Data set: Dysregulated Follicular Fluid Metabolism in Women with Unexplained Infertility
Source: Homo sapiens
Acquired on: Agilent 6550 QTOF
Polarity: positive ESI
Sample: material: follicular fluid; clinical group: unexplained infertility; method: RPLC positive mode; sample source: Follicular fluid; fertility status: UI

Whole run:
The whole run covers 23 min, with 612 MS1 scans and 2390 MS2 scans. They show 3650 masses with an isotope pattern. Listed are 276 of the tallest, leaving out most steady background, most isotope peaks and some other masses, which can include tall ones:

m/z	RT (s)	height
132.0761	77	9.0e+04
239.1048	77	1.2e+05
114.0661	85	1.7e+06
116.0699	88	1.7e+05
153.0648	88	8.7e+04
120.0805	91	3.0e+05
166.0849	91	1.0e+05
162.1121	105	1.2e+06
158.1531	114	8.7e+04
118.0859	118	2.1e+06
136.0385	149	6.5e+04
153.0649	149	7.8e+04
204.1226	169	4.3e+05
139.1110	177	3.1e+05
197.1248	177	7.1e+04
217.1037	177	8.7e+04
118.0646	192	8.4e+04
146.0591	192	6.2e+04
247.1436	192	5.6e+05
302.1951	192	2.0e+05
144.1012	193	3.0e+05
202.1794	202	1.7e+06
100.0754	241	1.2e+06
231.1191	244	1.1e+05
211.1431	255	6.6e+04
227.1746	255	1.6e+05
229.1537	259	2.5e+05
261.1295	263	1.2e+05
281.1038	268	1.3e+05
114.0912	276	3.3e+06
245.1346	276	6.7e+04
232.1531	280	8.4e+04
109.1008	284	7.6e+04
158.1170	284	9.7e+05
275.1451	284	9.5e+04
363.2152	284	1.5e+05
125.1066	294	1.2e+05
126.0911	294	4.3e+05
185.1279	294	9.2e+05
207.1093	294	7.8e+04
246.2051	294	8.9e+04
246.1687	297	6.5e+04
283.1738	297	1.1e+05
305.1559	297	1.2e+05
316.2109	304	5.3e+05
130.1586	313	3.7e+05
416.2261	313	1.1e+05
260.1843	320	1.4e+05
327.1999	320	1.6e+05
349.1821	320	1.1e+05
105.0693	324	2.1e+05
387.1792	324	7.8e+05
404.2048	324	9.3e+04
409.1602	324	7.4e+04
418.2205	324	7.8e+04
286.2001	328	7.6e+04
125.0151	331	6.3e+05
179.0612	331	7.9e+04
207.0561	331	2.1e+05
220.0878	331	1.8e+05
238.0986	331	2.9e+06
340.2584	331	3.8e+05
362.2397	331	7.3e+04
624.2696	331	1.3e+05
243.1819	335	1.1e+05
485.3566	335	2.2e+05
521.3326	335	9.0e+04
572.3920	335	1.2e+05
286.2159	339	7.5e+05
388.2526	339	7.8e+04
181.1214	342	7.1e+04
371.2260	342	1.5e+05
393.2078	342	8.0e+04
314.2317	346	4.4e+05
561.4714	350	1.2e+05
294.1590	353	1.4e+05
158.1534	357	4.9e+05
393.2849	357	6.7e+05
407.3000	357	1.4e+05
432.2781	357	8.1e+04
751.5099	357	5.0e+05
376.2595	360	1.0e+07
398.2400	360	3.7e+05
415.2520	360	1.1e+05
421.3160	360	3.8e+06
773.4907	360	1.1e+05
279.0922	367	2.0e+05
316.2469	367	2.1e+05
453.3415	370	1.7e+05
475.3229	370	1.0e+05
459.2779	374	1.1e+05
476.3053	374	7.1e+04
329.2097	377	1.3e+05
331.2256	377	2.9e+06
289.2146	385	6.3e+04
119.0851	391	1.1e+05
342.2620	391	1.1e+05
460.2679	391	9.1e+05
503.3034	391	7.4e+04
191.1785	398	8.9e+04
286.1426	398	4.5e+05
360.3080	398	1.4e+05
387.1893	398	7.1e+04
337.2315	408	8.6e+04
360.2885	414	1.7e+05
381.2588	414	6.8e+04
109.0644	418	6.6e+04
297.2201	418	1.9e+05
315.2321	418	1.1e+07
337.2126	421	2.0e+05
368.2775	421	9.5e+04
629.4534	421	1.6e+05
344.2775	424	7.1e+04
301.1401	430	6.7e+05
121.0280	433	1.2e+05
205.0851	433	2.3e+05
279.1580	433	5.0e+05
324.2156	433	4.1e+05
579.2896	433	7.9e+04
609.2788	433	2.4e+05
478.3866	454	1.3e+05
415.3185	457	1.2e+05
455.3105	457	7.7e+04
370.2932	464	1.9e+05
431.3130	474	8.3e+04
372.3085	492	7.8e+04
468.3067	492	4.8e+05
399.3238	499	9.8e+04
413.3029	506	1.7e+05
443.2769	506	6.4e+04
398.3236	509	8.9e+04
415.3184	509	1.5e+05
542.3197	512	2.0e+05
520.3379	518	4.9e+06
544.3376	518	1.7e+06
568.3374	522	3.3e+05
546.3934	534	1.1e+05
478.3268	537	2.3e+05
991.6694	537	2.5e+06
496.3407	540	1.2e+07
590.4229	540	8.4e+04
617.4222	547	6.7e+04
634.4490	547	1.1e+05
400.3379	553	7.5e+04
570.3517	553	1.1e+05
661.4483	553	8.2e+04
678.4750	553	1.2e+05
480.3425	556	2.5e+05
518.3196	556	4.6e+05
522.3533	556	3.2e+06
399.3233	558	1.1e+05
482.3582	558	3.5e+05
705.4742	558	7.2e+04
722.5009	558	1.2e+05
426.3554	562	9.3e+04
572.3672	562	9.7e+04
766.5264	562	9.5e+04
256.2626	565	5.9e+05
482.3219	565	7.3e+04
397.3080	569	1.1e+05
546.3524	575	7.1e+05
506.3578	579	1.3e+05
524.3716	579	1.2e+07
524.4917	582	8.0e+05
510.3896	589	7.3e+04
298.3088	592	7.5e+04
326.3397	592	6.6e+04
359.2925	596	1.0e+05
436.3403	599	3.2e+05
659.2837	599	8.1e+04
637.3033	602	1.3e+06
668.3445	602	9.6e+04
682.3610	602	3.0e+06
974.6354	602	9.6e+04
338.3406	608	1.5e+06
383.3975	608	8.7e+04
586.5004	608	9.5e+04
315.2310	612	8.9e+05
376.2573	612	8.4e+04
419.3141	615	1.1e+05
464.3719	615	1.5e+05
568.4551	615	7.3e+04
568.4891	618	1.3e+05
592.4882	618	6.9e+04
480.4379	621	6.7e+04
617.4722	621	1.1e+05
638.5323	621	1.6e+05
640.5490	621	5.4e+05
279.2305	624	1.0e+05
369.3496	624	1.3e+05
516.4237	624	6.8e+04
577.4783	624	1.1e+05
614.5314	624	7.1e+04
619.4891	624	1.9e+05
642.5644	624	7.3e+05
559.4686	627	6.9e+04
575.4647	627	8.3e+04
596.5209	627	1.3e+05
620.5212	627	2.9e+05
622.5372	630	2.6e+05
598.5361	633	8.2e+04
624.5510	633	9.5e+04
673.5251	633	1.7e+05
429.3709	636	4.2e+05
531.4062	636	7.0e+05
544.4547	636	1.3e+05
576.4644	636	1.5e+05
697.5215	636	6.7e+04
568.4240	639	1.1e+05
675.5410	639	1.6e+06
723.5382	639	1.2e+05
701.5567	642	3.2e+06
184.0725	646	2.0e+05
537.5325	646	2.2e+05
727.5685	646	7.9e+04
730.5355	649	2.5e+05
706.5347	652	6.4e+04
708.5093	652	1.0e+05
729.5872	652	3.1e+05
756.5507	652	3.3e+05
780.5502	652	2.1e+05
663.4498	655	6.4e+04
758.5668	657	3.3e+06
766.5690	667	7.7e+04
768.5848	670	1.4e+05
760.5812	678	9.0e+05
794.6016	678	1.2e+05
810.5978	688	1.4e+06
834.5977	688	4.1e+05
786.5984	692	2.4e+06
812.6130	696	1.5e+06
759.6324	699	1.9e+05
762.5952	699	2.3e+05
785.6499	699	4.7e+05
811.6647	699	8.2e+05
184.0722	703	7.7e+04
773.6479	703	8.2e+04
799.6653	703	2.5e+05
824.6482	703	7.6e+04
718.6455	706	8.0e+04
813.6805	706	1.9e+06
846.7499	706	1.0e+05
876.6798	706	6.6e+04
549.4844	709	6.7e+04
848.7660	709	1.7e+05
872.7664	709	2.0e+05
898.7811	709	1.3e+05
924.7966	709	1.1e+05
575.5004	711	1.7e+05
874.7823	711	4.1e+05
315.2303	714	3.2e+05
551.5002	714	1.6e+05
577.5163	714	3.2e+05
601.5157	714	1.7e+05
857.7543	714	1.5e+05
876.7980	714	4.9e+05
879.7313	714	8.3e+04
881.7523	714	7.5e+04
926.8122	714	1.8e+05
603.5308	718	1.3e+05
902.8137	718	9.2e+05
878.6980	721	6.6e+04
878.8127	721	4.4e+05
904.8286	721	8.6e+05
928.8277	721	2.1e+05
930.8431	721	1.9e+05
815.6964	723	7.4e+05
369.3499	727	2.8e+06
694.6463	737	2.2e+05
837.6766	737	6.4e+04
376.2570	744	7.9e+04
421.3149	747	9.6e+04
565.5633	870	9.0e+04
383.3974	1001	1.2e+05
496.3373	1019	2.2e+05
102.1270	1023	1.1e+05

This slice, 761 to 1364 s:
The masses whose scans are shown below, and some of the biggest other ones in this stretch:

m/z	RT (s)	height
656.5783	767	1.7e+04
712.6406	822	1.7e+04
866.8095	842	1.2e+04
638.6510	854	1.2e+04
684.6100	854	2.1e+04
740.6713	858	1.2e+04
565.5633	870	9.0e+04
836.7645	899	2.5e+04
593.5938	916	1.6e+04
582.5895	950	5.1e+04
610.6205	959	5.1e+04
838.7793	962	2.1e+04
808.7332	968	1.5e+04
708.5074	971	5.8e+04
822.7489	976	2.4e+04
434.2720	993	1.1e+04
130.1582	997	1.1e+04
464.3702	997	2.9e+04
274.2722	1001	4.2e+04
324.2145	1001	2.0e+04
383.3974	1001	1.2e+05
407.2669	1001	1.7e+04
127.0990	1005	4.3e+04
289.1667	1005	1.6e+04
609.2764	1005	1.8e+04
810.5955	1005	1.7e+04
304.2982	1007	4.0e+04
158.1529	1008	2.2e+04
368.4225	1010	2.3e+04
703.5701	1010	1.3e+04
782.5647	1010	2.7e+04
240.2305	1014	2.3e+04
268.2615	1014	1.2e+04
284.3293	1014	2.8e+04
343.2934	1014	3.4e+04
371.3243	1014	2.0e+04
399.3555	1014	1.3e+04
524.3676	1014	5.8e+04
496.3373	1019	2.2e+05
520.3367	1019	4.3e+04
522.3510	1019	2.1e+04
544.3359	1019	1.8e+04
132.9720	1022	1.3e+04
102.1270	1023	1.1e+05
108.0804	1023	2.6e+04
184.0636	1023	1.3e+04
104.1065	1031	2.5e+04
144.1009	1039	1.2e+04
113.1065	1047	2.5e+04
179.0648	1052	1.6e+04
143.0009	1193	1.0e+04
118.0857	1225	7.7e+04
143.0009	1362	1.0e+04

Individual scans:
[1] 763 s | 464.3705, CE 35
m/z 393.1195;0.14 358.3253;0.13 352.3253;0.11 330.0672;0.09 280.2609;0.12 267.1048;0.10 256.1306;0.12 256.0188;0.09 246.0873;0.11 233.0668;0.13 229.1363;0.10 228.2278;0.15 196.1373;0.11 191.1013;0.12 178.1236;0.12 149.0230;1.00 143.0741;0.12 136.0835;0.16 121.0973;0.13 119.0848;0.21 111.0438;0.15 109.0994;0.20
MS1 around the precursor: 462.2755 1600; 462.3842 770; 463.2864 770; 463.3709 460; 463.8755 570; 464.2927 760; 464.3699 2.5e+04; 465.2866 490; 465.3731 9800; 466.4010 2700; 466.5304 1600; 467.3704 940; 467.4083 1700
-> Ion formula probably C28H50NO4+.

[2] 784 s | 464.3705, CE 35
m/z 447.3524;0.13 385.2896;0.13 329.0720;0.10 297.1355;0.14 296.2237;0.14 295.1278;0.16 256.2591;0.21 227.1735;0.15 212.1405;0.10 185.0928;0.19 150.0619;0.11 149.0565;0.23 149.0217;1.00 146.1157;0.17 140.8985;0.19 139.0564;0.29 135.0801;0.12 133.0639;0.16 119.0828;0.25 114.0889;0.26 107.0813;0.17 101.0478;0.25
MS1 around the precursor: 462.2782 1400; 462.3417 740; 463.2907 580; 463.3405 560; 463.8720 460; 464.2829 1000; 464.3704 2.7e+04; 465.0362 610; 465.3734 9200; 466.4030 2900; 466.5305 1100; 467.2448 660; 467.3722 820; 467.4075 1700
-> Ion formula probably C28H50NO4+.

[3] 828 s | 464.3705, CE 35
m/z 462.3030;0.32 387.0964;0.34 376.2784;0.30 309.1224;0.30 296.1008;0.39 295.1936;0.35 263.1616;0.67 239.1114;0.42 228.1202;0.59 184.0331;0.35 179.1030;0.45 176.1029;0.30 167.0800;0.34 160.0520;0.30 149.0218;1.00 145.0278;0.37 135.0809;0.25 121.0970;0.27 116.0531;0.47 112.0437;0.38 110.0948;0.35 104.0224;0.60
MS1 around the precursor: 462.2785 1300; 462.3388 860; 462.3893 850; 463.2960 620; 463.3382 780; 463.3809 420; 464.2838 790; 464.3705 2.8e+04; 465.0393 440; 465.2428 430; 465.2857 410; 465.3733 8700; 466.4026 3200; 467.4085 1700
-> Ion formula probably C28H50NO4+. Much of the strong signal is not assigned to this ion.

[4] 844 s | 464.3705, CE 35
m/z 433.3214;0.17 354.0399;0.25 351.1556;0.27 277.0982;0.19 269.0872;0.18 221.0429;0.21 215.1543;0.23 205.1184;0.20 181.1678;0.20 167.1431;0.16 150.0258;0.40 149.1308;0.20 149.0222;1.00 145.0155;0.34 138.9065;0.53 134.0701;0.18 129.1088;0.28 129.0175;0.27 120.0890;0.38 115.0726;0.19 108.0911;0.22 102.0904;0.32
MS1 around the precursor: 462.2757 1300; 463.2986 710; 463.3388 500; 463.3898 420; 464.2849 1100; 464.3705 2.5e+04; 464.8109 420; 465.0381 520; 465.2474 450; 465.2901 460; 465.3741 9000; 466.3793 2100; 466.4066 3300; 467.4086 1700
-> Ion formula probably C28H50NO4+. Much of the strong signal is not assigned to this ion.

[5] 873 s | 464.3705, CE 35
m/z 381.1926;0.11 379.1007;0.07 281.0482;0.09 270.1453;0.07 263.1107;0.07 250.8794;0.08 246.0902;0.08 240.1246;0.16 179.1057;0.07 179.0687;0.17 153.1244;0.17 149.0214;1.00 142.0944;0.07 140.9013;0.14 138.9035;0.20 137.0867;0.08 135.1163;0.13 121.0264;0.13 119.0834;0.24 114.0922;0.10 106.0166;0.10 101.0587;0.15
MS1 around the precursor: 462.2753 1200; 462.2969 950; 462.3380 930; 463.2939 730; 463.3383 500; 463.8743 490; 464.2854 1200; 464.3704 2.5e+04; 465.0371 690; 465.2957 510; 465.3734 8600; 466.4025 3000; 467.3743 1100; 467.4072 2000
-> Ion formula probably C28H50NO4+. This scan alone may not settle the call. Much of the strong signal is not assigned to this ion.

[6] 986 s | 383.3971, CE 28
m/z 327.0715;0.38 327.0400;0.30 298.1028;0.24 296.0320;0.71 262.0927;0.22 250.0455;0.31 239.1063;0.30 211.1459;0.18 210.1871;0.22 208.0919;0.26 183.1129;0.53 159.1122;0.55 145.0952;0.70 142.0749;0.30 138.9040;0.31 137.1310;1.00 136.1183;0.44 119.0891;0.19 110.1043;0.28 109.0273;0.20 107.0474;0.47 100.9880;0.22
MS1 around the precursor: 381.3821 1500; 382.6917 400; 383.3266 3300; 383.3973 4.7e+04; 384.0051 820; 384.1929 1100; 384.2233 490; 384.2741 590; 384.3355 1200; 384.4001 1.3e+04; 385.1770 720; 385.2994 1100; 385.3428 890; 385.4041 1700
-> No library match. No confident formula. Small ions: 159.1122 C7H15N2O2+, 137.1310 C10H17+.

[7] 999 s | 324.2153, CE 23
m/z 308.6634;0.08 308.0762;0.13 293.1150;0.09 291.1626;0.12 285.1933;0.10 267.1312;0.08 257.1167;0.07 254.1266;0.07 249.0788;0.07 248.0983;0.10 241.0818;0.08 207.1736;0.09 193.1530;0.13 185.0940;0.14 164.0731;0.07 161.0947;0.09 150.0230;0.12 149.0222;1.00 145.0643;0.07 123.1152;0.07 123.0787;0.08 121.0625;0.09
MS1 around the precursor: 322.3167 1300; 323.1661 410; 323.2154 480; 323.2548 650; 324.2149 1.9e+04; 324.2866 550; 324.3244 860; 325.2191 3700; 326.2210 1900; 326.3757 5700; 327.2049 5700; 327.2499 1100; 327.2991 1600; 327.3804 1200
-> Ion formula probably C18H30NO4+. Likely class: Benzene and substituted derivatives.
Peak assignments: 123.1152 C9H15+ | 145.0643 C10H9O+ | 149.0222 C8H5O3+ | 161.0947 C11H13O+ loss of C7H17NO3 | 207.1736 C14H23O+ loss of C4H7NO3

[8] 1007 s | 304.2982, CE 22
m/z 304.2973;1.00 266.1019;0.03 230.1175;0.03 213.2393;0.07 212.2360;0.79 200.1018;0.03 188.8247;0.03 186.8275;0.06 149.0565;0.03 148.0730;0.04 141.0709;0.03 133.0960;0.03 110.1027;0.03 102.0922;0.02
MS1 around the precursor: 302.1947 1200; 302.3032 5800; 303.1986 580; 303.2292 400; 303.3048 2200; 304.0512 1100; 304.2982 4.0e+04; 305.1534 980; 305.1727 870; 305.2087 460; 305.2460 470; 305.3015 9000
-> [M]+ of C21H38N; a weak lead is Benzododecinium, CCCCCCCCCCCC[N+](C)(C)Cc1ccccc1 or something close to it.
Peak assignments: 212.2360 C14H30N+ loss of C7H8 | 304.2973 C21H38N+ (precursor)
Chance of each structure for C21H38N [M]+: Benzododecinium, CCCCCCCCCCCC[N+](C)(C)Cc1ccccc1: 0.34 | not listed: 0.66

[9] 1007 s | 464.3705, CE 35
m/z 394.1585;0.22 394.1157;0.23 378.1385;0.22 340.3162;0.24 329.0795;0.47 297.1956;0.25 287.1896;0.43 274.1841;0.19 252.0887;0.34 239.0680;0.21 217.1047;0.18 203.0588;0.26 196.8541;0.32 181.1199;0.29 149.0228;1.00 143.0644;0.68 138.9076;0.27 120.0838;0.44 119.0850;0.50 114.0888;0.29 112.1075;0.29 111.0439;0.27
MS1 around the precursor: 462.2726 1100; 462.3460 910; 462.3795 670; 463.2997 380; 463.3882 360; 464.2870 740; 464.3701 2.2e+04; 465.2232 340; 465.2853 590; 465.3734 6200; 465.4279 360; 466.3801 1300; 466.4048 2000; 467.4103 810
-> Ion formula probably C28H50NO4+. Much of the strong signal is not assigned to this ion.

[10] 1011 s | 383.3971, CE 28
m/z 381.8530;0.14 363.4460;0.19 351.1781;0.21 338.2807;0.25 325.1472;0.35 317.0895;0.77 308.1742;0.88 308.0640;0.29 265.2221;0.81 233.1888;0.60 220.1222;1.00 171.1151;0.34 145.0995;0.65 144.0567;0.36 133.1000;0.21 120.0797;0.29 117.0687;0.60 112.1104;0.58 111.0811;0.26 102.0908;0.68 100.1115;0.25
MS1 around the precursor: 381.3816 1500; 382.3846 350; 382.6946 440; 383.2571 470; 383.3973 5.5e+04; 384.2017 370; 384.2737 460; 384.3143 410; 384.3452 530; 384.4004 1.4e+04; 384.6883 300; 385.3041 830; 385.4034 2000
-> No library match. No confident formula. Small ions: 171.1151 C13H15+, 133.1000 C10H13+, 120.0797 C8H10N+, 117.0687 C9H9+, 102.0908 C5H12NO+, 100.1115 C6H14N+. Possible markers: 120.0797 (phenylalanine immonium).

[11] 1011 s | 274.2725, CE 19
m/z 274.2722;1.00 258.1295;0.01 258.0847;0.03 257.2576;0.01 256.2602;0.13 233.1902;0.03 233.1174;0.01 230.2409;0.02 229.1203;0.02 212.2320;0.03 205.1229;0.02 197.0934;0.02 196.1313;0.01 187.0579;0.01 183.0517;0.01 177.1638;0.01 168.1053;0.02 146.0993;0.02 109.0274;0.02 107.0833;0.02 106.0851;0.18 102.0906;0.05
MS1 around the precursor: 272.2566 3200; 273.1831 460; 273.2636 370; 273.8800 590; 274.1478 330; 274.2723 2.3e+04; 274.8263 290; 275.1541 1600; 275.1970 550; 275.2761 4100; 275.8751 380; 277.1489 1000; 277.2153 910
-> Composition C16H36NO2+; not identified further.

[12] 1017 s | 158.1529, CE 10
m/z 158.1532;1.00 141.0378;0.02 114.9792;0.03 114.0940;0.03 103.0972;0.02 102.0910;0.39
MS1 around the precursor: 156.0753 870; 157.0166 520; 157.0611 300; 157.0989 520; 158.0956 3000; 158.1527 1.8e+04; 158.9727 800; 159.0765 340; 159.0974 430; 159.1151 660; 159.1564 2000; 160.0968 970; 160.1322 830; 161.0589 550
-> Ion formula probably C9H20NO+.
Peak assignments: 102.0910 C5H12NO+ loss of C4H8 | 158.1532 C9H20NO+ (precursor)

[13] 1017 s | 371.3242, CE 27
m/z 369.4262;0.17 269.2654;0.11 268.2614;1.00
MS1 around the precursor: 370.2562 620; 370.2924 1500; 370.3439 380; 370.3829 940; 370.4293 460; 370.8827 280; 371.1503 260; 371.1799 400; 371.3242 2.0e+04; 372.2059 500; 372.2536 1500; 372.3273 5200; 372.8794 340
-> Composition C21H43N2O3+; not identified further. This scan alone may not settle the call.
Peak assignments: 268.2614 C17H34NO+ loss of C4H9NO2

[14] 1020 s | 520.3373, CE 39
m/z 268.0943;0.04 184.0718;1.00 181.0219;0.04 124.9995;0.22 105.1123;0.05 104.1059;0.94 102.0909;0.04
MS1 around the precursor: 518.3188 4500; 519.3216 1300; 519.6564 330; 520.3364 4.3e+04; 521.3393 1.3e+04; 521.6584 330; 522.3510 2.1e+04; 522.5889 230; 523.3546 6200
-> Likely formula C26H50NO7P ([M+H]+, ion C26H51NO7P+). Likely class: Glycerophospholipids.
Peak assignments: 102.0909 C5H12NO+ | 104.1059 C5H14NO+ | 124.9995 C2H6O4P+ | 184.0718 C5H15NO4P+

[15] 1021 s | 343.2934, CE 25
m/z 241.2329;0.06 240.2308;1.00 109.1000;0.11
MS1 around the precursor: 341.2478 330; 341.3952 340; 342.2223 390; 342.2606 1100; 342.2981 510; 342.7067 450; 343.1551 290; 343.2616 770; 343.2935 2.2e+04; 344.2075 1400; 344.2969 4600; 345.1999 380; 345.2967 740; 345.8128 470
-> Ion formula probably C19H39N2O3+. The call may need more than this one scan.
Peak assignments: 109.1000 C8H13+ | 240.2308 C15H30NO+ loss of C4H9NO2

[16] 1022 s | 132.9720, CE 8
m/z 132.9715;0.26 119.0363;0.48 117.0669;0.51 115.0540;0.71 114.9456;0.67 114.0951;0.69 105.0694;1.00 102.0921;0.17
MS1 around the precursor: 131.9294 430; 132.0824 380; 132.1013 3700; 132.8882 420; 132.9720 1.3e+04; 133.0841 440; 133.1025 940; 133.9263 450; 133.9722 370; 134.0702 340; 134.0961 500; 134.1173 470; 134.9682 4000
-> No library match. No confident formula.

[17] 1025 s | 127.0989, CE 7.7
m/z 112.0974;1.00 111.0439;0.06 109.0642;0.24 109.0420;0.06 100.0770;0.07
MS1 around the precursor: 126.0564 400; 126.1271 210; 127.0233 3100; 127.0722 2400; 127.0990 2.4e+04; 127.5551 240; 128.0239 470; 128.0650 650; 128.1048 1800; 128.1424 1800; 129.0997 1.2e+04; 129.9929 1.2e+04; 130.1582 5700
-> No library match. No confident formula.

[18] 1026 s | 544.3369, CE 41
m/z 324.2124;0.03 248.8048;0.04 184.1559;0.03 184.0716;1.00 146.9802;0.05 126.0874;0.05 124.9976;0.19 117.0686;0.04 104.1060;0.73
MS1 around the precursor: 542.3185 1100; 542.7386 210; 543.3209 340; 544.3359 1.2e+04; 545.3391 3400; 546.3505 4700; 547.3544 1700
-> Probably LPC 20:4, C28H50NO7P, as [M+H]+.
Peak assignments: 104.1060 C5H14NO+ | 117.0686 C9H9+ | 184.0716 C5H15NO4P+

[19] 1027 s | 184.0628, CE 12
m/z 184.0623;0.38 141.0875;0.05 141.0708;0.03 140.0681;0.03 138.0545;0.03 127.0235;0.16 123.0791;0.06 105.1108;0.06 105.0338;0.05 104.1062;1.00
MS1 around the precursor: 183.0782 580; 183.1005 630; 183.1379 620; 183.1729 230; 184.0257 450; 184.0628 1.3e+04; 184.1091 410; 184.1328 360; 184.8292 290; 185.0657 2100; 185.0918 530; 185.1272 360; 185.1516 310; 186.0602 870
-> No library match. Candidate ion formulas, none certain: C5H14NO4S+, score 0.11. Losses from the precursor: SO3 to 104.1062. Small ions: 104.1062 C5H14NO+. Possible markers: 104.1062 (choline).

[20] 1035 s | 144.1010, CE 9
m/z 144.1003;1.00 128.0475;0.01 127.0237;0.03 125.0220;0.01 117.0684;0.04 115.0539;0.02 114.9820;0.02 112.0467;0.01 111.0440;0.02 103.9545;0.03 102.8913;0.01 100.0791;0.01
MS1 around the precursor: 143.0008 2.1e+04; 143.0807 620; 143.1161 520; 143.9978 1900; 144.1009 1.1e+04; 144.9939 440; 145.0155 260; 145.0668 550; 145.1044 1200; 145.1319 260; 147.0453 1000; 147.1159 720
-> Composition C7H14NO2+; not identified further. This scan alone may not settle the call.

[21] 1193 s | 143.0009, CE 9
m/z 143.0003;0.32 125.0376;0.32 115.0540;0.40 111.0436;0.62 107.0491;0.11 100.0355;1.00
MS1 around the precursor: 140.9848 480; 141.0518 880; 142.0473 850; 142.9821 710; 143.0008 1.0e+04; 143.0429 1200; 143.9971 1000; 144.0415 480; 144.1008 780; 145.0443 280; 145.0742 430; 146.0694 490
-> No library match. No confident formula.

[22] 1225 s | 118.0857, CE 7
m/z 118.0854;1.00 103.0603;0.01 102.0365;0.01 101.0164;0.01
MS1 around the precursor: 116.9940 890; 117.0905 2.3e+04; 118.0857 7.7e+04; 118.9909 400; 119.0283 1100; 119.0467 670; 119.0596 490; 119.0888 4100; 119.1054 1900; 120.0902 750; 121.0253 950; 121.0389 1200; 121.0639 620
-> Composition C5H12NO2+; not identified further.

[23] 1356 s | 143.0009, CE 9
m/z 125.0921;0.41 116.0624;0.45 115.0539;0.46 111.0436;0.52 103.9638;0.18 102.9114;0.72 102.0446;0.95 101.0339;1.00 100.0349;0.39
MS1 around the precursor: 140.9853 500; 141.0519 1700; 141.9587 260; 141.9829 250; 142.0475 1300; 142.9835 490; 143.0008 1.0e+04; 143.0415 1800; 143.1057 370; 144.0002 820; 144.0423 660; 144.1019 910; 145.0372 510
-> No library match. No confident formula.

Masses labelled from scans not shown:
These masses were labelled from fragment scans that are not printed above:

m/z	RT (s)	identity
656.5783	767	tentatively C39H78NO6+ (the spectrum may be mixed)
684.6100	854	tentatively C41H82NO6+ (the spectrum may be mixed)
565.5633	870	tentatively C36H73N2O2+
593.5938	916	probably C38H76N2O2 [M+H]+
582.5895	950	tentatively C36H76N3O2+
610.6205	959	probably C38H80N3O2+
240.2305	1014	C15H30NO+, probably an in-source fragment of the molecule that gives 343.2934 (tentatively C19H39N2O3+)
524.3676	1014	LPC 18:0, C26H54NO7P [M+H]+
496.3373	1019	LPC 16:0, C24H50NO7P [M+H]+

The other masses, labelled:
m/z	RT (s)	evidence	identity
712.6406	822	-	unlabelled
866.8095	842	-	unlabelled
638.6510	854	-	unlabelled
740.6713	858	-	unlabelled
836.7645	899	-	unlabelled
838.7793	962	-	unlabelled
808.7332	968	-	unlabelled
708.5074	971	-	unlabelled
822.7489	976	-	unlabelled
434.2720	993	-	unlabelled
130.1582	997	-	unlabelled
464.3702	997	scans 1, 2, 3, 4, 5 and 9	tentatively C28H50NO4+
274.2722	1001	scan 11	probably C16H36NO2+
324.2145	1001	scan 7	tentatively C18H30NO4+
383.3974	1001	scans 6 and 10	unlabelled
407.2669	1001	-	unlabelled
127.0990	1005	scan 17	unlabelled
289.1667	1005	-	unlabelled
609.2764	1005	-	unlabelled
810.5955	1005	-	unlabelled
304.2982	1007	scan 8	tentatively Benzododecinium or an isomer, C21H38N [M]+, usually a lab contaminant
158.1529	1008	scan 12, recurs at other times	tentatively C9H20NO+ (perhaps background, or a peak's tail)
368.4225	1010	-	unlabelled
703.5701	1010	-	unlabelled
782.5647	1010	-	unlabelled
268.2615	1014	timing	probably an in-source fragment of the molecule that gives 371.3243 (C21H43N2O3+)
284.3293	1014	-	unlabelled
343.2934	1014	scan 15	tentatively C19H39N2O3+
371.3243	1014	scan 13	probably C21H43N2O3+
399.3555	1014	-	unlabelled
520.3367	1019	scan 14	probably C26H50NO7P [M+H]+
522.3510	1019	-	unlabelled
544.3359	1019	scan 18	likely LPC 20:4, C28H50NO7P [M+H]+
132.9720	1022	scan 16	unlabelled
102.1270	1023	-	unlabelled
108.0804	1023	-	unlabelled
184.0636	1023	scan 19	unlabelled
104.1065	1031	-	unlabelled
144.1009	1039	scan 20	probably C7H14NO2+
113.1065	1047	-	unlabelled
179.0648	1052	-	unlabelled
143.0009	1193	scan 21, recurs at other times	unlabelled (perhaps background, or a peak's tail)
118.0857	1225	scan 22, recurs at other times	probably C5H12NO2+ (perhaps background, or a peak's tail)
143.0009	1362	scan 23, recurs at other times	unlabelled (perhaps background, or a peak's tail)